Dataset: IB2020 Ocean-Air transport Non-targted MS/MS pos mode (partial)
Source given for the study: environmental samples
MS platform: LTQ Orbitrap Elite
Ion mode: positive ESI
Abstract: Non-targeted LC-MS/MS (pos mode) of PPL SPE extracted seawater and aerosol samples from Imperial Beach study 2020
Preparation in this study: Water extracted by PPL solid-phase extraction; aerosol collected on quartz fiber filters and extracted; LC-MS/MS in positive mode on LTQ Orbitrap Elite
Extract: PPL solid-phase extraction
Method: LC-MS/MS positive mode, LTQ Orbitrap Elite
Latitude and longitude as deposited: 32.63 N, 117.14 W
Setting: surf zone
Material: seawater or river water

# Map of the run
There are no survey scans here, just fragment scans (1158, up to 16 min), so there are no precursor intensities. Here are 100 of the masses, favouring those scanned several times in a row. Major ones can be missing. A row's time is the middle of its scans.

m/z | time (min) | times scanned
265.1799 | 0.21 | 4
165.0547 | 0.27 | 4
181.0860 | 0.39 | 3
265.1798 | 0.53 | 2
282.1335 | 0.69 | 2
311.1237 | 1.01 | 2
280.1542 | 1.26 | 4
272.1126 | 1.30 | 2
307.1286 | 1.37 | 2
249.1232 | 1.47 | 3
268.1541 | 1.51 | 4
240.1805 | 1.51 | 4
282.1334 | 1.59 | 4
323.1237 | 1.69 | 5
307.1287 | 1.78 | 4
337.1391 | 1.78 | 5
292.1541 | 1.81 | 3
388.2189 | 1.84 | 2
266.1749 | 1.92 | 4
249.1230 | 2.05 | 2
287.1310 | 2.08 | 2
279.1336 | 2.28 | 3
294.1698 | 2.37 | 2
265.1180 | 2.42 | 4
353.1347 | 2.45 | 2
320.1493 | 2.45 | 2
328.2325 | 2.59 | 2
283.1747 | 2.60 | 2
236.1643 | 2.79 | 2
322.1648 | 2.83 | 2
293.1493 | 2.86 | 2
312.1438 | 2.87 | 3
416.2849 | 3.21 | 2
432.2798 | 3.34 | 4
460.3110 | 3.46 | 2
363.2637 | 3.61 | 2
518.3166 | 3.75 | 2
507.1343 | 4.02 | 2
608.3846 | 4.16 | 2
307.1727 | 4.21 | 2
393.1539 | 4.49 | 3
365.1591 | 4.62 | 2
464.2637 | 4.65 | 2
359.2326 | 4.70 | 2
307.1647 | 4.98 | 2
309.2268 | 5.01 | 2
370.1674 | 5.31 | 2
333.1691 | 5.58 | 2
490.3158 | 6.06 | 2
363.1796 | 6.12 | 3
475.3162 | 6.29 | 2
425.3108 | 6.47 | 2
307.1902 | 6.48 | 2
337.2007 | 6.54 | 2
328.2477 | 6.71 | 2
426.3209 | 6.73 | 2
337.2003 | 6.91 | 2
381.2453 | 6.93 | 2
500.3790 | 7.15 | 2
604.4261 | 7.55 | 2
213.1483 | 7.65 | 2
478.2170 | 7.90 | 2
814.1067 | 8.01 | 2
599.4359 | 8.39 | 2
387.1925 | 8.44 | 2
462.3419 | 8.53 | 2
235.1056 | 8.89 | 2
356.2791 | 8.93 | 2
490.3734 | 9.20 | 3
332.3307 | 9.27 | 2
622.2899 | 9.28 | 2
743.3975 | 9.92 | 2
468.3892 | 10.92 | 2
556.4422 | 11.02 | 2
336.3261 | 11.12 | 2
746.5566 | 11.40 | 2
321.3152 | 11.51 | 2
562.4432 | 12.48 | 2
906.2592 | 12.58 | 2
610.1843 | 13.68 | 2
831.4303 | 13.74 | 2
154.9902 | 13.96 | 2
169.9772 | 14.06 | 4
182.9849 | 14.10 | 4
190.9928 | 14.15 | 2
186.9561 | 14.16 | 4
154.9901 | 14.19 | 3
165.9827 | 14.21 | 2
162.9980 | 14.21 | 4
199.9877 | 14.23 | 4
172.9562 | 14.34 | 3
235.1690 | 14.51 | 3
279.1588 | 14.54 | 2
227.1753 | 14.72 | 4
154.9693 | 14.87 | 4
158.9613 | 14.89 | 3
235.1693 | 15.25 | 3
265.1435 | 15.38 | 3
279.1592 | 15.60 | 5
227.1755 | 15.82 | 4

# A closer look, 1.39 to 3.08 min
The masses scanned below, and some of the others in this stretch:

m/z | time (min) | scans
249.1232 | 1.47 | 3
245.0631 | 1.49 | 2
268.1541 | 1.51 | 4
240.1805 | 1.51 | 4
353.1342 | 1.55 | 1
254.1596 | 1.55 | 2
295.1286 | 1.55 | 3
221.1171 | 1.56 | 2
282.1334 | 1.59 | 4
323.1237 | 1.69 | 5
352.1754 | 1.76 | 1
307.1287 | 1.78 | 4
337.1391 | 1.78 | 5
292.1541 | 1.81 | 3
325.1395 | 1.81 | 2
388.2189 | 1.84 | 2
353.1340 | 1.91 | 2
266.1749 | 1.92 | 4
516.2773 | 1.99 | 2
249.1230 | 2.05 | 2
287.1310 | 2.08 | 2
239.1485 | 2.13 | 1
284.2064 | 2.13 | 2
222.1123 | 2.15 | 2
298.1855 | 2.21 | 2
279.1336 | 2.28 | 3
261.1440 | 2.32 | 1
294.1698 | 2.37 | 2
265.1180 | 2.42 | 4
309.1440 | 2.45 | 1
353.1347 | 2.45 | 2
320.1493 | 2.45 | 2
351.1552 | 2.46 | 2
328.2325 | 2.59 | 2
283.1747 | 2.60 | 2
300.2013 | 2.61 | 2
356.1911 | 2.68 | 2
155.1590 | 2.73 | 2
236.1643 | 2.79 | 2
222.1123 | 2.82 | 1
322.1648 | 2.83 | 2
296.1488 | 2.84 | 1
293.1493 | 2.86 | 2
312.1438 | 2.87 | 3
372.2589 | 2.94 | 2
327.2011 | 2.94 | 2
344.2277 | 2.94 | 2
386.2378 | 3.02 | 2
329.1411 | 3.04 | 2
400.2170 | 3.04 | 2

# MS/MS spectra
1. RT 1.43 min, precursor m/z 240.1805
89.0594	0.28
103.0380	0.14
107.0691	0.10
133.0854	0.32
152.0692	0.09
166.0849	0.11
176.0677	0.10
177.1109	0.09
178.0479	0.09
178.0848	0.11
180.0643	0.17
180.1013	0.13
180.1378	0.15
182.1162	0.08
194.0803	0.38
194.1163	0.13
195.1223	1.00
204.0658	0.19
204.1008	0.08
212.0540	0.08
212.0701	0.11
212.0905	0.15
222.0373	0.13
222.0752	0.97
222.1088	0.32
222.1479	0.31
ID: Ion formula C10H26NO5+; adduct and structure open. A better scan would help confirm this.

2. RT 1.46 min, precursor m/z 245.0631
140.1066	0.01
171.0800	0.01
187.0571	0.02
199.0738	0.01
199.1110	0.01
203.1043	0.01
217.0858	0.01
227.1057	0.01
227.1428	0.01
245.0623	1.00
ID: Best ion formula, uncertain: C8H14NaO7+.

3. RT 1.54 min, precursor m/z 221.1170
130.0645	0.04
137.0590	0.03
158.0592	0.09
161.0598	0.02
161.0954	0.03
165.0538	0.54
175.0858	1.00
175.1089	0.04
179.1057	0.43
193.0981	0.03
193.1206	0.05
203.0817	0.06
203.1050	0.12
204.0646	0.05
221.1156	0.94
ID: Best ion formula, uncertain: C13H17O3+. Confidence 0.70.
Assigned peaks: 221.1156: C13H17O3+ (precursor); 203.1050: C13H15O2+ (H2O lost); 193.1206: C12H17O2+ (CO lost); 179.1057: C11H15O2+ (C2H2O lost); 165.0538: C9H9O3+ (C4H8 lost)

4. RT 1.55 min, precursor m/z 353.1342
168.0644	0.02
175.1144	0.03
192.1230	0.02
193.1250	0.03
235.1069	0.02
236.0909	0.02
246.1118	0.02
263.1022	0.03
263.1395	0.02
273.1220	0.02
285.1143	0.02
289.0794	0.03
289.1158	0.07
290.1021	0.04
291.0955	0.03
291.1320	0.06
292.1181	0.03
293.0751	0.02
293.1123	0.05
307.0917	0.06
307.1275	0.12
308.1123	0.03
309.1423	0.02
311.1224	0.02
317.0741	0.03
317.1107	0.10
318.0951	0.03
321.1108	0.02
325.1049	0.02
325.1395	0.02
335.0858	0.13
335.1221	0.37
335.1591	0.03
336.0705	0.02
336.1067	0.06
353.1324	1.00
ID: Best ion formula, uncertain: C16H21N2O7+. A better scan would help confirm this. Confidence 0.85.
Assigned peaks: 353.1324: C16H21N2O7+ (precursor); 336.1067: C16H18NO7+ (NH3 lost); 335.1221: C16H19N2O6+ (H2O lost); 318.0951: C16H16NO6+ (H2O + NH3 lost); 317.1107: C16H17N2O5+ (2 H2O lost); 311.1224: C14H19N2O6+ (C2H2O lost); 309.1423: C15H21N2O5+ (CO2 lost); 308.1123: C15H18NO6+ (CH3NO lost); 307.1275: C15H19N2O5+ (CH2O2 lost); 307.0917: C14H15N2O6+ (C2H6O lost); 293.1123: C14H17N2O5+ (C2H4O2 lost); 293.0751: C13H13N2O6+ (C3H8O lost); 291.1320: C15H19N2O4+ (CH2O3 lost); 291.0955: C14H15N2O5+ (C2H6O2 lost); 273.1220: C15H17N2O3+ (CH4O4 lost); 263.1022: C13H15N2O4+ (C3H6O3 lost); 246.1118: C14H16NO3+; 236.0909: C12H14NO4+; 235.1069: C12H15N2O3+; 168.0644: C8H10NO3+

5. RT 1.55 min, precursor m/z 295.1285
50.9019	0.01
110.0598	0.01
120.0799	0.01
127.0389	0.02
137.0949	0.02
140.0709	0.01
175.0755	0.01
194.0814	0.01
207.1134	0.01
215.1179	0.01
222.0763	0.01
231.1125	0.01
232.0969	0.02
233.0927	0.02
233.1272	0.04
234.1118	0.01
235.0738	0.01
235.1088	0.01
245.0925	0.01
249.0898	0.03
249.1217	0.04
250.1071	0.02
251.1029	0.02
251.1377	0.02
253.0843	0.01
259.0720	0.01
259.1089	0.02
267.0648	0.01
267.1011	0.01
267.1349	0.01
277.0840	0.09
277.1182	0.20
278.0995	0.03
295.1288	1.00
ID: Ion formula C14H19N2O5+; adduct and structure open.

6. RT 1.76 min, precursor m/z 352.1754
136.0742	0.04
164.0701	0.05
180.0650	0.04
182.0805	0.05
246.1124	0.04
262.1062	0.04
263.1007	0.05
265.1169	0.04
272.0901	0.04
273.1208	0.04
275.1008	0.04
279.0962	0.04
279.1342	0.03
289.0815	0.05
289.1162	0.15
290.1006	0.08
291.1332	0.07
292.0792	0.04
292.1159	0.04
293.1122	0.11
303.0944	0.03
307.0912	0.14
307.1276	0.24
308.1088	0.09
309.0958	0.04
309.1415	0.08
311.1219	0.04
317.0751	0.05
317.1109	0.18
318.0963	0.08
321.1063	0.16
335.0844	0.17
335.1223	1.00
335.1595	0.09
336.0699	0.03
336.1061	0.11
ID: Reads as metal adduct ion. Confidence 0.83.

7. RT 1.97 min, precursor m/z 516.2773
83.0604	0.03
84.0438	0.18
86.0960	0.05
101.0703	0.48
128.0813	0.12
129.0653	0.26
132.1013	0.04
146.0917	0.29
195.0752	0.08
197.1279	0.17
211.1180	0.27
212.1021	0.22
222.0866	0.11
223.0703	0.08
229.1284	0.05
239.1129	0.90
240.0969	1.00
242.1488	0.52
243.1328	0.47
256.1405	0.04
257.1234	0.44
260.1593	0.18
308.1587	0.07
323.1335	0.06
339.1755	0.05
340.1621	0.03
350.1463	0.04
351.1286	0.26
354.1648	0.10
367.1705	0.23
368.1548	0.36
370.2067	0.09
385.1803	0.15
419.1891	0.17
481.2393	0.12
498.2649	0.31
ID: Likely formula C21H37N7O8 ([M+H]+, ion C21H38N7O8+). Confidence 0.99. Class: Polypeptides.
Assigned peaks: 498.2649: C21H36N7O7+ (H2O lost); 481.2393: C21H33N6O7+ (H2O + NH3 lost); 419.1891: C18H25N7O5+•; 385.1803: C15H25N6O6+; 370.2067: C16H28N5O5+; 368.1548: C15H22N5O6+; 367.1705: C15H23N6O5+; 354.1648: C16H24N3O6+; 351.1286: C17H21NO7+•; 323.1335: C14H19N4O5+; 308.1587: C15H22N3O4+; 260.1593: C11H22N3O4+; 257.1234: C10H17N4O4+; 243.1328: C11H19N2O4+; 242.1488: C11H20N3O3+; 240.0969: C10H14N3O4+; 239.1129: C10H15N4O3+; 229.1284: C9H17N4O3+; 223.0703: C10H11N2O4+; 222.0866: C10H12N3O3+; 212.1021: C9H14N3O3+; 211.1180: C9H15N4O2+; 197.1279: C10H17N2O2+; 195.0752: C9H11N2O3+; 146.0917: C5H12N3O2+; 132.1013: C6H14NO2+; 129.0653: C5H9N2O2+; 128.0813: C5H10N3O+; 101.0703: C4H9N2O+; 86.0960: C5H12N+; 84.0438: C4H6NO+
Chance of each structure for C21H37N7O8 [M+H]+: 7% CC(C)CC(NC(=O)C(CCC(N)=O)NC(=O)C(CCC(N)=O)NC(=O)C(N)CCC(N)=O)C(=O)O (in silico); 5% CCC(C)C(NC(=O)C(CCC(N)=O)NC(=O)C(CCC(N)=O)NC(=O)C(N)CCC(N)=O)C(=O)O (in silico); 88% other

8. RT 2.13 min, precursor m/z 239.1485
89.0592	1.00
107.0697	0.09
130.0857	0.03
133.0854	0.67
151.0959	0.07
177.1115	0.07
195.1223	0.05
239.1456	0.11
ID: Ion formula C10H23O6+; adduct and structure open. Possibly formed in the source. Confidence 1.00.
Assigned peaks: 239.1456: C10H23O6+ (precursor); 195.1223: C8H19O5+ (C2H4O lost); 177.1115: C8H17O4+ (C2H6O2 lost); 151.0959: C6H15O4+ (C4H8O2 lost); 133.0854: C6H13O3+; 107.0697: C4H11O3+; 89.0592: C4H9O2+

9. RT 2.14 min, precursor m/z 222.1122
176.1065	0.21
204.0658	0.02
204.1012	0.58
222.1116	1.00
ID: Likely formula C12H15NO3 ([M+H]+, ion C12H16NO3+). Confidence 0.91.
Assigned peaks: 222.1116: C12H16NO3+ (precursor); 204.1012: C12H14NO2+ (H2O lost); 176.1065: C11H14NO+ (CH2O2 lost)

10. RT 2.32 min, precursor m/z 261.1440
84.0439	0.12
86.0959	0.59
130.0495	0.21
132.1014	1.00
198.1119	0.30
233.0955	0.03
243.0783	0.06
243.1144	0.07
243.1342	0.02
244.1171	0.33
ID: [M+H]+, C11H20N2O5, CC(C)CC(N=C(O)CCC(N)C(=O)O)C(=O)O, gamma-Glutamylleucine [level 2] Stereochemistry is not determined.
Assigned peaks: 244.1171: C11H18NO5+ (NH3 lost); 198.1119: C10H16NO3+ (CH5NO2 lost); 132.1014: C6H14NO2+; 130.0495: C5H8NO3+; 86.0959: C5H12N+; 84.0439: C4H6NO+

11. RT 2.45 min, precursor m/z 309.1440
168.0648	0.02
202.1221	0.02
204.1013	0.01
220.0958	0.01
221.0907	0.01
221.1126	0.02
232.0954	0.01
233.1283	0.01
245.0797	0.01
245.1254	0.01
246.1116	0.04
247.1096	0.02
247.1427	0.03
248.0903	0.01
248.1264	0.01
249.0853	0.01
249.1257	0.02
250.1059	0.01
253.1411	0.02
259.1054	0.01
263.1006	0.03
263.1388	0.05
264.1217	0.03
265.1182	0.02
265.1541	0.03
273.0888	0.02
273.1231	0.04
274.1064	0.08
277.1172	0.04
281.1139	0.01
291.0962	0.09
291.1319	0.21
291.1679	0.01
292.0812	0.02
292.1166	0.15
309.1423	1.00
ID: Ion formula C15H21N2O5+; adduct and structure open. Confidence 1.00.
Assigned peaks: 309.1423: C15H21N2O5+ (precursor); 292.1166: C15H18NO5+ (NH3 lost); 291.1319: C15H19N2O4+ (H2O lost); 277.1172: C14H17N2O4+ (CH4O lost); 274.1064: C15H16NO4+ (H2O + NH3 lost); 273.1231: C15H17N2O3+ (2 H2O lost); 265.1541: C14H21N2O3+ (CO2 lost); 264.1217: C14H18NO4+ (CH3NO lost); 263.1388: C14H19N2O3+ (CH2O2 lost); 263.1006: C13H15N2O4+ (C2H6O lost); 250.1059: C13H16NO4+ (C2H5NO lost); 249.0853: C12H13N2O4+ (C3H8O lost); 248.1264: C14H18NO3+ (CH3NO2 lost); 248.0903: C13H14NO4+ (C2H7NO lost); 247.1427: C14H19N2O2+ (CH2O3 lost); 246.1116: C14H16NO3+ (CH5NO2 lost); 245.0797: C14H13O4+; 233.1283: C13H17N2O2+ (C2H4O3 lost); 232.0954: C13H14NO3+ (C2H7NO2 lost); 221.1126: C8H17N2O5+ (C7H4 lost); 221.0907: C11H13N2O3+ (C4H8O2 lost); 220.0958: C12H14NO3+ (C3H7NO2 lost); 204.1013: C12H14NO2+; 202.1221: C13H16NO+; 168.0648: C8H10NO3+

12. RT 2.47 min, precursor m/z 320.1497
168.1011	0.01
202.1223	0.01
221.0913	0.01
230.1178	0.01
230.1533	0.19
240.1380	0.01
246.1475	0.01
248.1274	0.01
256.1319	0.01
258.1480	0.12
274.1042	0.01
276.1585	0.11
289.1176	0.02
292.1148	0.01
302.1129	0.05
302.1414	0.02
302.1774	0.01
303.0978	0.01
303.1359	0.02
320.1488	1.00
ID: Ion formula C17H22NO5+; adduct and structure open. Confidence 0.98.
Assigned peaks: 320.1488: C17H22NO5+ (precursor); 302.1129: C17H18O5+•; 276.1585: C16H22NO3+ (CO2 lost); 258.1480: C16H20NO2+ (CH2O3 lost); 248.1274: C14H18NO3+ (C3H4O2 lost); 246.1475: C15H20NO2+ (C2H2O3 lost); 230.1533: C15H20NO+ (C2H2O4 lost); 202.1223: C13H16NO+; 168.1011: C9H14NO2+

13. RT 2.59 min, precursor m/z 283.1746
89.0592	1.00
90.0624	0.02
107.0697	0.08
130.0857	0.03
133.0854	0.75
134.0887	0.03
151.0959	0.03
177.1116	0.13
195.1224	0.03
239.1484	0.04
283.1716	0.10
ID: Putatively Hexaethylene glycol (C12H26O7, [M+H]+): OCCOCCOCCOCCOCCOCCO. (Organic oxygen compounds > Organooxygen compounds).
Assigned peaks: 283.1716: C12H27O7+ (precursor); 239.1484: C10H23O6+ (C2H4O lost); 195.1224: C8H19O5+ (*OCCOCCOCCOCCO); 177.1116: C8H17O4+ (*CCOCCOCCOCCO); 151.0959: C6H15O4+ (*OCCOCCOCCO); 133.0854: C6H13O3+ (*CCOCCOCCO); 89.0592: C4H9O2+ (*CCOCCO)

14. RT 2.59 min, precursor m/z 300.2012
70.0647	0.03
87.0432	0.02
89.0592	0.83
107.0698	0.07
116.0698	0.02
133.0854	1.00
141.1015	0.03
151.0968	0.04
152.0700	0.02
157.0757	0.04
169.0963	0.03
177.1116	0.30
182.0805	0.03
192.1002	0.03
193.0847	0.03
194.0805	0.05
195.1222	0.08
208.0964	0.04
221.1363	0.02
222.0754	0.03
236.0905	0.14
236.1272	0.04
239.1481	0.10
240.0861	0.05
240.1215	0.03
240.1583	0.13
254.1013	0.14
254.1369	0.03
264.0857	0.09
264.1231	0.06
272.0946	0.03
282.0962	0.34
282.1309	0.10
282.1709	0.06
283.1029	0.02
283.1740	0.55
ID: Appears at about the same time as scan 13, and together they fit one molecule, C12H26O7, as [M+H]+ there and [M+NH4]+ here. Best structure, with high confidence: Hexaethylene glycol, OCCOCCOCCOCCOCCOCCO (C12H26O7, [M+NH4]+). Confidence 0.91.
Assigned peaks: 283.1740: C12H27O7+ (NH3 lost); 239.1481: C10H23O6+ (*OCCOCCOCCOCCOCCO); 195.1222: C8H19O5+ (*OCCOCCOCCOCCO); 151.0968: C6H15O4+ (*OCCOCCOCCO); 133.0854: C6H13O3+ (*CCOCCOCCO); 107.0698: C4H11O3+ (*OCCOCCO); 89.0592: C4H9O2+ (*CCOCCO)
Chance of each structure for C12H26O7 [M+NH4]+: 91% Hexaethylene glycol, OCCOCCOCCOCCOCCOCCO; 9% other

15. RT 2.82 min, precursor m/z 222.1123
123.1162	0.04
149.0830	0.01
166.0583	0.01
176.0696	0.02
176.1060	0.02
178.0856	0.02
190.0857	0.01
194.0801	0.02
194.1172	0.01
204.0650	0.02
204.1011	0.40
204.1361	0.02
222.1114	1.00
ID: Ion formula C12H16NO3+; adduct and structure open. Confidence 1.00.
Assigned peaks: 222.1114: C12H16NO3+ (precursor); 204.1011: C12H14NO2+ (H2O lost); 194.0801: C10H12NO3+ (C2H4 lost); 178.0856: C10H12NO2+ (C2H4O lost); 176.1060: C11H14NO+ (CH2O2 lost); 123.1162: C9H15+ (C3HNO3 lost)

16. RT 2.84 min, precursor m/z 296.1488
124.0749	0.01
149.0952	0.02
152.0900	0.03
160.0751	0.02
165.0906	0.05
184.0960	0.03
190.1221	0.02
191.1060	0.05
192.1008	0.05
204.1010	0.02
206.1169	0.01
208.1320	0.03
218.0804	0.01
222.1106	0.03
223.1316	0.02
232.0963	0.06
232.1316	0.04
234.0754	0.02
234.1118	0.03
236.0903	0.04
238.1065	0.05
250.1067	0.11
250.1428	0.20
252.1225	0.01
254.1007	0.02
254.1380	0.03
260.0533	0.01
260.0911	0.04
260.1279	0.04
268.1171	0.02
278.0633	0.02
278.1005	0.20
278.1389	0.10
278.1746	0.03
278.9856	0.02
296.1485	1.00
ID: Likely formula C15H21NO5 ([M+H]+, ion C15H22NO5+). Confidence 0.90.
Assigned peaks: 296.1485: C15H22NO5+ (precursor); 268.1171: C13H18NO5+ (C2H4 lost); 260.1279: C15H18NO3+ (2 H2O lost); 254.1380: C13H20NO4+ (C2H2O lost); 254.1007: C12H16NO5+ (C3H6 lost); 252.1225: C13H18NO4+ (C2H4O lost); 250.1428: C14H20NO3+ (CH2O2 lost); 250.1067: C13H16NO4+ (C2H6O lost); 238.1065: C12H16NO4+ (C3H6O lost); 236.0903: C12H14NO4+ (C3H8O lost); 234.1118: C13H16NO3+ (C2H6O2 lost); 234.0754: C12H12NO4+; 232.1316: C14H18NO2+ (CH2O2 + H2O lost); 232.0963: C13H14NO3+; 223.1316: C13H19O3+ (C2H3NO2 lost); 222.1106: C12H16NO3+ (C3H6O2 lost); 218.0804: C12H12NO3+; 208.1320: C12H18NO2+ (C3H4O3 lost); 206.1169: C12H16NO2+ (C3H6O3 lost); 204.1010: C12H14NO2+ (C3H8O3 lost); 192.1008: C11H14NO2+; 191.1060: C12H15O2+; 190.1221: C12H16NO+; 184.0960: C9H14NO3+; 165.0906: C10H13O2+; 160.0751: C10H10NO+; 149.0952: C10H13O+; 124.0749: C7H10NO+

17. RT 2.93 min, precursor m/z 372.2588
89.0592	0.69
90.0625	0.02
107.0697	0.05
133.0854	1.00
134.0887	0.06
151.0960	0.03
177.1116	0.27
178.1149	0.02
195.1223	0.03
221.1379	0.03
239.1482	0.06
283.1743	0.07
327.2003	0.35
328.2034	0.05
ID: Likely formula C16H34O8 ([M+NH4]+, ion C16H38NO8+). Confidence 0.98. Class: Organooxygen compounds.
Assigned peaks: 327.2003: C14H31O8+ (C2H7N lost); 283.1743: C12H27O7+ (C4H11NO lost); 239.1482: C10H23O6+; 177.1116: C8H17O4+; 133.0854: C6H13O3+; 107.0697: C4H11O3+; 89.0592: C4H9O2+

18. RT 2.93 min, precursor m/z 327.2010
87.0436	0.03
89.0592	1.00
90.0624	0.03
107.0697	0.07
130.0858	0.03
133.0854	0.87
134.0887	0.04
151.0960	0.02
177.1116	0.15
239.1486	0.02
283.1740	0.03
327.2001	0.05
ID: Ion formula C14H31O8+; adduct and structure open. Confidence 1.00.
Assigned peaks: 327.2001: C14H31O8+ (precursor); 177.1116: C8H17O4+; 133.0854: C6H13O3+; 107.0697: C4H11O3+; 89.0592: C4H9O2+

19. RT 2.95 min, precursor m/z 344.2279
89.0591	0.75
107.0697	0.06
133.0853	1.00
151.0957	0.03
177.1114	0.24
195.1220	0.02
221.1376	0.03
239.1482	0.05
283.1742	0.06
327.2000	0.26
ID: Best structure, with high confidence: heptaethylene glycol, OCCOCCOCCOCCOCCOCCOCCO (C14H30O8, [M+NH4]+). Confidence 0.96. Class: Organooxygen compounds.
Assigned peaks: 327.2000: C14H31O8+ (NH3 lost); 283.1742: C12H27O7+ (*OCCOCCOCCOCCOCCOCCO); 239.1482: C10H23O6+ (*OCCOCCOCCOCCOCCO); 177.1114: C8H17O4+ (*CCOCCOCCOCCO); 133.0853: C6H13O3+ (*CCOCCOCCO); 107.0697: C4H11O3+ (*OCCOCCO); 89.0591: C4H9O2+ (*CCOCCO)
Chance of each structure for C14H30O8 [M+NH4]+: 96% heptaethylene glycol, OCCOCCOCCOCCOCCOCCOCCO; 4% other

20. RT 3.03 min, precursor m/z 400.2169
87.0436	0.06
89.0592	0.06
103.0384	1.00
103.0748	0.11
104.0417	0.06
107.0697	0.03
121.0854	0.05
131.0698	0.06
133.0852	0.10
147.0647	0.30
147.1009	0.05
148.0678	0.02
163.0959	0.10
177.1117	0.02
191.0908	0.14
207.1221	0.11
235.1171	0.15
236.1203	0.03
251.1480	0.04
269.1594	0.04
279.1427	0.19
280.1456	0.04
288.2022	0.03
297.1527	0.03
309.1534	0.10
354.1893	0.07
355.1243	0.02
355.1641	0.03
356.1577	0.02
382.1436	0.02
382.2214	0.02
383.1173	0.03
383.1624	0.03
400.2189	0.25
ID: Likely formula C16H30O10 ([M+NH4]+, ion C16H34NO10+). Confidence 0.91.
Assigned peaks: 400.2189: C16H34NO10+ (precursor); 309.1534: C13H25O8+ (C3H9NO2 lost); 279.1427: C12H23O7+; 235.1171: C10H19O6+; 207.1221: C9H19O5+; 191.0908: C8H15O5+; 163.0959: C7H15O4+; 147.1009: C7H15O3+; 147.0647: C6H11O4+; 133.0852: C6H13O3+; 131.0698: C6H11O3+; 121.0854: C5H13O3+; 103.0748: C5H11O2+; 103.0384: C4H7O3+; 89.0592: C4H9O2+; 87.0436: C4H7O2+
Chance of each structure for C16H30O10 [M+NH4]+: 14% COC(=O)CCOCCOCCOCCOCCOCCOCC(=O)O; 11% CCOC(=O)COCCOCCOCCOCCOCCOCC(=O)O (in silico); 75% other

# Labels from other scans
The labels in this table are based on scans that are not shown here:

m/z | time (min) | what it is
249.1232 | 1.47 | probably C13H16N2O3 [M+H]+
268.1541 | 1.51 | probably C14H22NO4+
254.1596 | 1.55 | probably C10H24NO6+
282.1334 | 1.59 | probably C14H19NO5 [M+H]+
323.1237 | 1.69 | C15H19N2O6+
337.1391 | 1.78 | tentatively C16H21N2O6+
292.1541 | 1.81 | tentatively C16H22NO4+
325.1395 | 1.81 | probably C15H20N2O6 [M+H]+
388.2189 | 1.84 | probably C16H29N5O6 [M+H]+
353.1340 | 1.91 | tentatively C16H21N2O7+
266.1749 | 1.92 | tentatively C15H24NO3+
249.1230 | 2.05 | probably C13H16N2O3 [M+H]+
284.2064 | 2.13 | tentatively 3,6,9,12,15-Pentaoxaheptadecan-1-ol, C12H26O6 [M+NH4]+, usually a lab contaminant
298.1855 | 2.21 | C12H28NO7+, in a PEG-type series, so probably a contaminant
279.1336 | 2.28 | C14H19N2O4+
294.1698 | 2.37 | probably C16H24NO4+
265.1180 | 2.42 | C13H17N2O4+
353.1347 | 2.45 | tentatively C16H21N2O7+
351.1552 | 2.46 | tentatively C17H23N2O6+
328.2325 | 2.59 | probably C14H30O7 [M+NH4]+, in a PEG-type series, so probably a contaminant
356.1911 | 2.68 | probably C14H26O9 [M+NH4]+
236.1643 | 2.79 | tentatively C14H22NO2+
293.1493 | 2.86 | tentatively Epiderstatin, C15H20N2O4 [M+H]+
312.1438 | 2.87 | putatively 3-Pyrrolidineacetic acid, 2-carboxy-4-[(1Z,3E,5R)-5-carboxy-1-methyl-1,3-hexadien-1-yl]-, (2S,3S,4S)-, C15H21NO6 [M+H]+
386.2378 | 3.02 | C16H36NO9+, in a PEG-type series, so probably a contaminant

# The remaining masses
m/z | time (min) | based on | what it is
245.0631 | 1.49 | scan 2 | tentatively C8H14NaO7+
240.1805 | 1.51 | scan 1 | probably C10H26NO5+, in a PEG-type series, so probably a contaminant
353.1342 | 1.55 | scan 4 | tentatively C16H21N2O7+
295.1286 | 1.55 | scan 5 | probably C14H19N2O5+
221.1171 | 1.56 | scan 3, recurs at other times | tentatively C13H17O3+ (perhaps background, or a peak's tail)
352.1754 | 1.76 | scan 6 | probably a metal adduct ion
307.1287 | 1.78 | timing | probably [M+H-H2O]+ of the molecule that gives 325.1395 (C15H20N2O6)
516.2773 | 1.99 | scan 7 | probably C21H37N7O8 [M+H]+
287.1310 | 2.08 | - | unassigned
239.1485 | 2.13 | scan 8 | C10H23O6+, in a PEG-type series, so probably a contaminant
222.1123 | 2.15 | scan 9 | probably C12H15NO3 [M+H]+
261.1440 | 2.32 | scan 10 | putatively gamma-Glutamylleucine or an isomer, C11H20N2O5 [M+H]+
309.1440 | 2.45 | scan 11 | C15H21N2O5+
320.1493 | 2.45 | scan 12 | C17H22NO5+
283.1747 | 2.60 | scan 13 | putatively Hexaethylene glycol, C12H26O7 [M+H]+, usually a lab contaminant
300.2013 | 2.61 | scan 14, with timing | probably [M+NH4]+ of the molecule that gives 283.1747 (putatively Hexaethylene glycol), usually a lab contaminant
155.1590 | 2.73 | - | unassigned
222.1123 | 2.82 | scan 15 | C12H16NO3+
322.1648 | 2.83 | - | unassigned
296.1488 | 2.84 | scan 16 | probably C15H21NO5 [M+H]+
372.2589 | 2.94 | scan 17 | probably C16H34O8 [M+NH4]+, in a PEG-type series, so probably a contaminant
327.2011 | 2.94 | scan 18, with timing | probably [M+H]+ of the molecule that gives 344.2277 (heptaethylene glycol), usually a lab contaminant
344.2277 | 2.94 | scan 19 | heptaethylene glycol, C14H30O8 [M+NH4]+, usually a lab contaminant
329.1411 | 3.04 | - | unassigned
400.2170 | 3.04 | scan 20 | probably C16H30O10 [M+NH4]+

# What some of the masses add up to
- At 1.81 min, 2 masses probably come from one molecule, C15H20N2O6: 325.1395 [M+H]+ and 307.1287 [M+H-H2O]+.
- At 2.60 min, 2 masses probably come from one molecule, putatively Hexaethylene glycol (C12H26O7), usually a lab contaminant: 283.1747 [M+H]+ and 300.2013 [M+NH4]+.
- At 2.94 min, 2 masses probably come from one molecule, heptaethylene glycol (C14H30O8), usually a lab contaminant: 344.2277 [M+NH4]+ and 327.2011 [M+H]+.